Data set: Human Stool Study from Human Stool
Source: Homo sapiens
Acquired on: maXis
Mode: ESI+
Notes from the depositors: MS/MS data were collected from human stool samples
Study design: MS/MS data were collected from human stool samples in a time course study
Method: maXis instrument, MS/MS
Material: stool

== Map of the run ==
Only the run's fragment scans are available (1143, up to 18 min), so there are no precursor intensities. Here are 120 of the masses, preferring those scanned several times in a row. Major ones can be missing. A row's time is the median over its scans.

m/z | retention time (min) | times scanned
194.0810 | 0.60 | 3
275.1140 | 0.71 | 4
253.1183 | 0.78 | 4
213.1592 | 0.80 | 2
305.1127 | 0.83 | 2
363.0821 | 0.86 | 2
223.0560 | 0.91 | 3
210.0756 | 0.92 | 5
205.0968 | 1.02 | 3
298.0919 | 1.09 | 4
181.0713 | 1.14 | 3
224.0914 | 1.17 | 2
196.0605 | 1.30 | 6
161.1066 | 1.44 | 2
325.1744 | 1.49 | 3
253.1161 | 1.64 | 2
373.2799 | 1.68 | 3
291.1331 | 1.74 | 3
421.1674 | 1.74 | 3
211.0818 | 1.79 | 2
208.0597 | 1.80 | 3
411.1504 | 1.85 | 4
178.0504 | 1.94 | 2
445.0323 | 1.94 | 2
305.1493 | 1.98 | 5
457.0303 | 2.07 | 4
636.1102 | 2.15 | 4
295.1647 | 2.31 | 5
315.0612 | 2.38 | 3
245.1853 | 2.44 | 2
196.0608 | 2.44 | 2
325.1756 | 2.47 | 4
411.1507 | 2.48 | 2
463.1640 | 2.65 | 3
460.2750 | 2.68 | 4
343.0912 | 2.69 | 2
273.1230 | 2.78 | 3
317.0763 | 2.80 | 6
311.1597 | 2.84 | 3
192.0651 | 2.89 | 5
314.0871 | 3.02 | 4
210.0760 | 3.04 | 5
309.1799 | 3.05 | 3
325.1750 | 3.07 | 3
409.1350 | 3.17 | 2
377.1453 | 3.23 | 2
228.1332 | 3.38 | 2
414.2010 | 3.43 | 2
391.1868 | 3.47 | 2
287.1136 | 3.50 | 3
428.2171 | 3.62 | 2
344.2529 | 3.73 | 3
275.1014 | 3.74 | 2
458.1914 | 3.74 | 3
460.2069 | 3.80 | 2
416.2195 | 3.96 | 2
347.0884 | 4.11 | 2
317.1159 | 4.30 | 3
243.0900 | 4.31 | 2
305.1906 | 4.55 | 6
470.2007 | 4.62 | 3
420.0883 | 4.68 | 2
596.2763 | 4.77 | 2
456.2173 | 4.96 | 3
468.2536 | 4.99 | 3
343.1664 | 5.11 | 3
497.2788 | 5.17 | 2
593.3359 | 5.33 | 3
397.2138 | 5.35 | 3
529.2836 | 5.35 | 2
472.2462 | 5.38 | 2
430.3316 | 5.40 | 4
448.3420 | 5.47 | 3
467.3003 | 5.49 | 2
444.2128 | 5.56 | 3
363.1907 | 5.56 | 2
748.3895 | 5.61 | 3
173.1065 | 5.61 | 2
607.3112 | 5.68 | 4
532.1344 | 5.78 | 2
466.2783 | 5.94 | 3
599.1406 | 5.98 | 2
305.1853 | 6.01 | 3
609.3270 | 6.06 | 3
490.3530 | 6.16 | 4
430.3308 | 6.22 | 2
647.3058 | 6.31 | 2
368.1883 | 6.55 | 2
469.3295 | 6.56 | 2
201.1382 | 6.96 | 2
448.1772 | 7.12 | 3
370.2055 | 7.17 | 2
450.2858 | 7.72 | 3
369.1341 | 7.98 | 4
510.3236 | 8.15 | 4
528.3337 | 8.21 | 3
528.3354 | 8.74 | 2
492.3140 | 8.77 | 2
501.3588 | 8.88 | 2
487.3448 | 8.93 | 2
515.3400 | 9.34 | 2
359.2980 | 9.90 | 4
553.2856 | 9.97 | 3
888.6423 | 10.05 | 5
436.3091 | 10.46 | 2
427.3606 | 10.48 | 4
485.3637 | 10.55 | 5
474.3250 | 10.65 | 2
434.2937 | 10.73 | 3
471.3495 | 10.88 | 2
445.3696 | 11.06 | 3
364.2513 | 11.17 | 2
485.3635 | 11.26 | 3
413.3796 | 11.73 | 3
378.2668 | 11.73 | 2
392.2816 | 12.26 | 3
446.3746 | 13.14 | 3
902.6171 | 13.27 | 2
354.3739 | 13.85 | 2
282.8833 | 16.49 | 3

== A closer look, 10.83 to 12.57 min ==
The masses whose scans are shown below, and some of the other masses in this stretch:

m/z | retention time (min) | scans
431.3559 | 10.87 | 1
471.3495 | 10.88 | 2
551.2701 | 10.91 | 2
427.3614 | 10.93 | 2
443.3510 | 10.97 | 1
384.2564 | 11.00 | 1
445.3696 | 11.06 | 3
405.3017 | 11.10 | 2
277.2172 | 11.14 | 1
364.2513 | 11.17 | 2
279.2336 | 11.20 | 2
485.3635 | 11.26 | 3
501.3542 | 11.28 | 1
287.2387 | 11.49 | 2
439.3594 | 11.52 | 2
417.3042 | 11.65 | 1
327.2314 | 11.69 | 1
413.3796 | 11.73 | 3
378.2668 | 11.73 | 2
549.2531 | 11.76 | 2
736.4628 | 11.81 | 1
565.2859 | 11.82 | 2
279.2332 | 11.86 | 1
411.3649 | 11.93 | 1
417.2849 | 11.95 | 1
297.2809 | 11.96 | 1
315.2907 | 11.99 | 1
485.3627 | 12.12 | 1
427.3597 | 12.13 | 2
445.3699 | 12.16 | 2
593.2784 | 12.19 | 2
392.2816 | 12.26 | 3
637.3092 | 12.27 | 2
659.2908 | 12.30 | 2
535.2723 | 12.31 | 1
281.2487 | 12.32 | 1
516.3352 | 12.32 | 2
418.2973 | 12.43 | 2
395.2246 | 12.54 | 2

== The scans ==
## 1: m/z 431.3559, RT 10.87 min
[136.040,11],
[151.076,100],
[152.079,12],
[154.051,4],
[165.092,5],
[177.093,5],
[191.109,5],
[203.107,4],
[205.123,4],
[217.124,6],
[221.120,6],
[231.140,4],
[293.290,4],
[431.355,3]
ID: Tentative composition C28H47O3+.
Possible structures for C28H46O3 [M+H]+ (probability): Cc1c(O)cc2c(c1C)OC(C)(C(=O)CCC(C)CCCC(C)CCCC(C)C)CC2 (in silico) 0.08; Cc1c(O)cc2c(c1C)OC(C)(CCCC(C)CCCC(C)CCCC(C)C)CC2=O 0.05; Cc1cc(O)c(C=O)c2c1OC(C)(CCCC(C)CCCC(C)CCCC(C)C)CC2 0.04; Cc1c(O)cc2c(c1C)OC(C)(CCCC(C)CCCC(C)CCCC(C)C=O)CC2 (in silico) 0.03; none of these 0.80
Assigned peaks: 431.355 = C28H47O3+ (precursor); 221.120 = C13H17O3+; 217.124 = C14H17O2+; 191.109 = C12H15O2+; 177.093 = C11H13O2+; 165.092 = C10H13O2+; 151.076 = C9H11O2+

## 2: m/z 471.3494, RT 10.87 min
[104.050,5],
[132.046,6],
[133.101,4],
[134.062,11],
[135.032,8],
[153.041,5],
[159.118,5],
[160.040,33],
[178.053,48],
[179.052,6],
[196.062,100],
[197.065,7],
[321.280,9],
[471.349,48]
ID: Tentative composition C30H47O4+. A better scan would help confirm this. Some main peaks are unassigned, so the spectrum may be mixed.

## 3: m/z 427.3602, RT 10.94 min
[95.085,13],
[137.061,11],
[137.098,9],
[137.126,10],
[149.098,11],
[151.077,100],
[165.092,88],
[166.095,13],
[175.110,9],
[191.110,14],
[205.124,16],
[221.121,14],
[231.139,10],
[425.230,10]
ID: Tentative composition C29H47O2+. A better scan would help confirm this.
Assigned peaks: 231.139 = C15H19O2+ (loss of C14H28); 205.124 = C13H17O2+; 175.110 = C12H15O+; 165.092 = C10H13O2+; 151.077 = C9H11O2+; 149.098 = C10H13O+; 137.061 = C8H9O2+; 95.085 = C7H11+

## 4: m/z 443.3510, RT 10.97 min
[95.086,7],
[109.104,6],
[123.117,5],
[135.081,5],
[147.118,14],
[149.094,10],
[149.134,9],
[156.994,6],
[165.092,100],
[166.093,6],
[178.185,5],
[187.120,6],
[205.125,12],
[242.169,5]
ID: Tentative composition C29H47O3+.
Possible structures for C29H48O4 [M+H-H2O]+ (probability): 13'-carboxy-alpha-tocopherol, Cc1c(C)c2c(c(C)c1O)CCC(C)(CCCC(C)CCCC(C)CCCC(C)C(=O)O)O2 0.15; none of these 0.85
Assigned peaks: 165.092 = C10H13O2+; 149.094 = C10H13O+; 147.118 = C11H15+; 135.081 = C9H11O+; 123.117 = C9H15+; 95.086 = C7H11+

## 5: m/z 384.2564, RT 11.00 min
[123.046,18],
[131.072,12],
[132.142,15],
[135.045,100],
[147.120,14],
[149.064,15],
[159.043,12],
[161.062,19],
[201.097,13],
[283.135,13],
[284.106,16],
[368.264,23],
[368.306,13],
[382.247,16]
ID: [M+H]+ of C24H33NO3; a weak lead is guineensine, CC(C)CNC(=O)C=CC=CCCCCCCC=Cc1ccc2c(c1)OCO2 or something close to it. Some main peaks are unassigned, so the spectrum may be mixed.

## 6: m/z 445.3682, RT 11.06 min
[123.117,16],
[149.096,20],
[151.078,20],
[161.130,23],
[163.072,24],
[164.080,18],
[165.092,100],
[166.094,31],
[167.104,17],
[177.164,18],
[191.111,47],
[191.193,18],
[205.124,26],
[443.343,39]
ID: Tentative composition C29H49O3+. Some main peaks are unassigned, so the spectrum may be mixed.

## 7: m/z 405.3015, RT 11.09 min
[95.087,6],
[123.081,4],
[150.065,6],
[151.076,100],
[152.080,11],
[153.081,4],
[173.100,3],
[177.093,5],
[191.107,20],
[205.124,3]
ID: [M+H]+ of C25H40O4; a weak lead is 11'-Carboxy-gamma-chromanol, Cc1c(O)cc2c(c1C)OC(C)(CCCC(C)CCCC(C)CCC(=O)O)CC2 or something close to it.
Assigned peaks: 191.107 = C12H15O2+; 177.093 = C11H13O2+; 151.076 = C9H11O2+; 95.087 = C7H11+

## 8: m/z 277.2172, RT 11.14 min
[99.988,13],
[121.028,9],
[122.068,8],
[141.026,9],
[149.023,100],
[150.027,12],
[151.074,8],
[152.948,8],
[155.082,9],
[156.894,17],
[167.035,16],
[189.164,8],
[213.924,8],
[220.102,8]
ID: Tentative composition C18H29O2+. Some main peaks are unassigned, so the spectrum may be mixed.

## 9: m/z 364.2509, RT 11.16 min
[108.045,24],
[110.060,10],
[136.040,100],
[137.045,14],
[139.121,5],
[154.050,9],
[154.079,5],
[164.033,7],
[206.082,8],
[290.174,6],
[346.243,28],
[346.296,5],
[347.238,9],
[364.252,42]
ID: Tentative composition C21H34NO4+.
Assigned peaks: 364.252 = C21H34NO4+ (precursor); 290.174 = C17H24NO3+ (loss of C4H10O); 206.082 = C11H12NO3+ (loss of C10H22O); 164.033 = C8H6NO3+; 154.050 = C7H8NO3+; 136.040 = C7H6NO2+; 110.060 = C6H8NO+; 108.045 = C6H6NO+

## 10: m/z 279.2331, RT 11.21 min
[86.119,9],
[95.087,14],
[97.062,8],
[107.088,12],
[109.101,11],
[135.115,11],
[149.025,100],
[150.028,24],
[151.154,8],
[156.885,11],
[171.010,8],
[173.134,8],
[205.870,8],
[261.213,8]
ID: Tentative composition C18H31O2+. Some main peaks are unassigned, so the spectrum may be mixed.

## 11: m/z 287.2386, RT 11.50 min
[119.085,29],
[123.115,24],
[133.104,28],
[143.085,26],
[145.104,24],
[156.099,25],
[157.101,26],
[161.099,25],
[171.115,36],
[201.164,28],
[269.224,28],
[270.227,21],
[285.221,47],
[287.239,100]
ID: Tentative composition C20H31O+. Some main peaks are unassigned, so the spectrum may be mixed.

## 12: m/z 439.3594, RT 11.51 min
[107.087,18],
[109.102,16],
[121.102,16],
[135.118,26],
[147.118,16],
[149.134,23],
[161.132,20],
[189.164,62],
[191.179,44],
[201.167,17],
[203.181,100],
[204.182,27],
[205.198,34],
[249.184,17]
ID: Ion formula C30H47O2+; adduct and structure open.
Assigned peaks: 249.184 = C16H25O2+ (loss of C14H22); 203.181 = C15H23+; 191.179 = C14H23+; 189.164 = C14H21+; 161.132 = C12H17+; 147.118 = C11H15+; 135.118 = C10H15+; 121.102 = C9H13+; 109.102 = C8H13+; 107.087 = C8H11+

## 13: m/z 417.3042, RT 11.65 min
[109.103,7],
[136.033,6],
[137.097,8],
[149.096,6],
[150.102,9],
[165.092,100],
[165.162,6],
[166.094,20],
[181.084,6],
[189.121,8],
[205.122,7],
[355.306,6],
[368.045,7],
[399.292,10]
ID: Tentative composition C26H41O4+. A better scan would help confirm this.
Assigned peaks: 399.292 = C26H39O3+ (loss of H2O); 205.122 = C13H17O2+; 165.162 = C12H21+; 165.092 = C10H13O2+; 149.096 = C10H13O+; 137.097 = C9H13O+

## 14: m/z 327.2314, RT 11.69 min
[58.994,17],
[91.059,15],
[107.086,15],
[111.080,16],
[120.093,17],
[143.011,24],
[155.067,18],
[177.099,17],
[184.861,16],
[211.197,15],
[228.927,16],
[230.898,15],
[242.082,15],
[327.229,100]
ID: Tentative composition C20H32NaO2+. A better scan would help confirm this. Some main peaks are unassigned, so the spectrum may be mixed.

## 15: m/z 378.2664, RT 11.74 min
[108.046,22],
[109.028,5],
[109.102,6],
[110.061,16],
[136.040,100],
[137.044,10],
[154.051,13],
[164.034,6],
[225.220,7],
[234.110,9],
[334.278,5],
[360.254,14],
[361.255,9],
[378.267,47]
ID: Tentative composition C22H36NO4+.
Assigned peaks: 378.267 = C22H36NO4+ (precursor); 360.254 = C22H34NO3+ (loss of H2O); 234.110 = C13H16NO3+ (loss of C9H20O); 225.220 = C15H29O+ (loss of C7H7NO3); 164.034 = C8H6NO3+; 154.051 = C7H8NO3+; 136.040 = C7H6NO2+; 110.061 = C6H8NO+; 109.102 = C8H13+; 109.028 = C6H5O2+; 108.046 = C6H6NO+

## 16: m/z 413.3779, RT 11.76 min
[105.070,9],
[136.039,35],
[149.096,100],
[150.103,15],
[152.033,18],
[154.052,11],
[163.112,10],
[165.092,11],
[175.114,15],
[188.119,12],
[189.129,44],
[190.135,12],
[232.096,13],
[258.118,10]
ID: Tentative composition C29H49O+.
Assigned peaks: 189.129 = C13H17O+; 163.112 = C11H15O+; 149.096 = C10H13O+; 105.070 = C8H9+

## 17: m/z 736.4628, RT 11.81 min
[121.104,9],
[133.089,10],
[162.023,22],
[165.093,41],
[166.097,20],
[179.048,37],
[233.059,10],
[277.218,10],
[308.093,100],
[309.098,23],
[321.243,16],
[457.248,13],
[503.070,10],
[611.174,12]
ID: Ion C39H66N3O8S+, likely [M+H]+ of C39H65N3O8S; structure open. A better scan would help confirm this.
Assigned peaks: 457.248 = C26H37N2O3S+; 165.093 = C7H17O2S+; 162.023 = C5H8NO3S+

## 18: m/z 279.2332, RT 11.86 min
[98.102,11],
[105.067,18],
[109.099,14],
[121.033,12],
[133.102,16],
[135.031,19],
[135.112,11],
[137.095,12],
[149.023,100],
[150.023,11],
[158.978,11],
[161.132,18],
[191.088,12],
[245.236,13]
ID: Ion formula C18H31O2+; adduct and structure open. A better scan would help confirm this. Some main peaks are unassigned, so the spectrum may be mixed.

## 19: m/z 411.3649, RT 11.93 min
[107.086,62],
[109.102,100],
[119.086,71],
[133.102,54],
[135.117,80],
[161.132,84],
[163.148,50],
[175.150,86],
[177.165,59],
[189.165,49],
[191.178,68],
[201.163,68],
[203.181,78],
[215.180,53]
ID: Ion formula C29H47O+; adduct and structure open. A better scan would help confirm this.
Assigned peaks: 215.180 = C16H23+ (loss of C13H24O); 203.181 = C15H23+; 201.163 = C15H21+; 191.178 = C14H23+; 189.165 = C14H21+; 177.165 = C13H21+; 175.150 = C13H19+; 163.148 = C12H19+; 161.132 = C12H17+; 135.117 = C10H15+; 133.102 = C10H13+; 119.086 = C9H11+; 109.102 = C8H13+; 107.086 = C8H11+

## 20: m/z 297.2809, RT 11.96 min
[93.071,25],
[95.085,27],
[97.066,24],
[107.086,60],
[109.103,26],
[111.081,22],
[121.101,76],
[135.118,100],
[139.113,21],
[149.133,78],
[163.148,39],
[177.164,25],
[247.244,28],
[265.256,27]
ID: A weak lead: FA 18:1 methyl ester, C19H36O2, [M+H]+.
Assigned peaks: 247.244 = C18H31+; 163.148 = C12H19+; 149.133 = C11H17+; 139.113 = C9H15O+ (loss of C10H22O); 135.118 = C10H15+; 121.101 = C9H13+; 111.081 = C7H11O+ (loss of C12H26O); 107.086 = C8H11+; 97.066 = C6H9O+; 95.085 = C7H11+; 93.071 = C7H9+

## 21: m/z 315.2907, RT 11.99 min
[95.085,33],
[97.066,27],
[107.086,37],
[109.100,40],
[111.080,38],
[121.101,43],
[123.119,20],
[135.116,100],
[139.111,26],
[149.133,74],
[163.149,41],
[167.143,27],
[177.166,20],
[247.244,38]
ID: Ion C19H39O3+, likely [M+H]+ of C19H38O3; structure open. Likely class: Fatty Acyls.
Assigned peaks: 247.244 = C18H31+; 167.143 = C11H19O+; 163.149 = C12H19+; 149.133 = C11H17+; 139.111 = C9H15O+; 135.116 = C10H15+; 121.101 = C9H13+; 111.080 = C7H11O+; 109.100 = C8H13+; 107.086 = C8H11+; 97.066 = C6H9O+; 95.085 = C7H11+

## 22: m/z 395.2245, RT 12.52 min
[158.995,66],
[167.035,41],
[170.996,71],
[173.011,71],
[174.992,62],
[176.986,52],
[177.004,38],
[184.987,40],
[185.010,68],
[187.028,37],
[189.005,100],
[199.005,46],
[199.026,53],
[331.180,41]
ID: Likely metal adduct ion. A better scan would help confirm this.

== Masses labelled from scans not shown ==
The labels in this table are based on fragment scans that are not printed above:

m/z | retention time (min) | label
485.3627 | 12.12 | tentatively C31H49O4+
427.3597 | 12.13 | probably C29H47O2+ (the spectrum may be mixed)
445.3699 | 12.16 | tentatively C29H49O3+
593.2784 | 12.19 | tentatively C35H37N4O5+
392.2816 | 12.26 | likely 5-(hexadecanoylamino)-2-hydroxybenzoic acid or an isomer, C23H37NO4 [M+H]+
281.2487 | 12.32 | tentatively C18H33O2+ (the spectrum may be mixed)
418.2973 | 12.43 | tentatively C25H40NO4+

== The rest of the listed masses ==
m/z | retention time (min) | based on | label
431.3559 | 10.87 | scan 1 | tentatively C28H47O3+
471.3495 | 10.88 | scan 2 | tentatively C30H47O4+ (the spectrum may be mixed)
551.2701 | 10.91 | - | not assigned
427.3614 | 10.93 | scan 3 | tentatively C29H47O2+
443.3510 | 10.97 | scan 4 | tentatively C29H47O3+
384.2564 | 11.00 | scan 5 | tentatively guineensine or an isomer, C24H33NO3 [M+H]+ (the spectrum may be mixed)
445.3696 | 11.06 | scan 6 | tentatively C29H49O3+ (the spectrum may be mixed)
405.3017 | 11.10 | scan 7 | tentatively 11'-Carboxy-gamma-chromanol or an isomer, C25H40O4 [M+H]+
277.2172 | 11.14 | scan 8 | tentatively C18H29O2+ (the spectrum may be mixed)
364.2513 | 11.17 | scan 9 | tentatively C21H34NO4+
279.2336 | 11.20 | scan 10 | tentatively C18H31O2+ (the spectrum may be mixed)
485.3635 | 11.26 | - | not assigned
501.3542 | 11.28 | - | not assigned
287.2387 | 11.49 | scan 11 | tentatively C20H31O+ (the spectrum may be mixed)
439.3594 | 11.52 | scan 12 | C30H47O2+
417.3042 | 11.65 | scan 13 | tentatively C26H41O4+
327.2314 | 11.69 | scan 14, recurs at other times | tentatively C20H32NaO2+ (the spectrum may be mixed) (perhaps background, or a peak's tail)
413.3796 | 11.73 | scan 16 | tentatively C29H49O+
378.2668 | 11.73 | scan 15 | tentatively C22H36NO4+
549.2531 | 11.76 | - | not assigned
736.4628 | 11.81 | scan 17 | probably C39H65N3O8S [M+H]+
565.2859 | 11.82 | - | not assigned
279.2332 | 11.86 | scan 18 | probably C18H31O2+ (the spectrum may be mixed)
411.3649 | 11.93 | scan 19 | probably C29H47O+
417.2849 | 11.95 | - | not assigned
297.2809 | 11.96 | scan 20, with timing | tentatively FA 18:1 methyl ester, C19H36O2 [M+H]+, though it may just be [M+H-H2O]+ of the molecule that gives 315.2907 (C19H38O3)
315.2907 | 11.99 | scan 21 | probably C19H38O3 [M+H]+
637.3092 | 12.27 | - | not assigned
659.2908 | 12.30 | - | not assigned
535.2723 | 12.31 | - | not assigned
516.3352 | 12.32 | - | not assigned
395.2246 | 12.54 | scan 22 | probably a metal adduct ion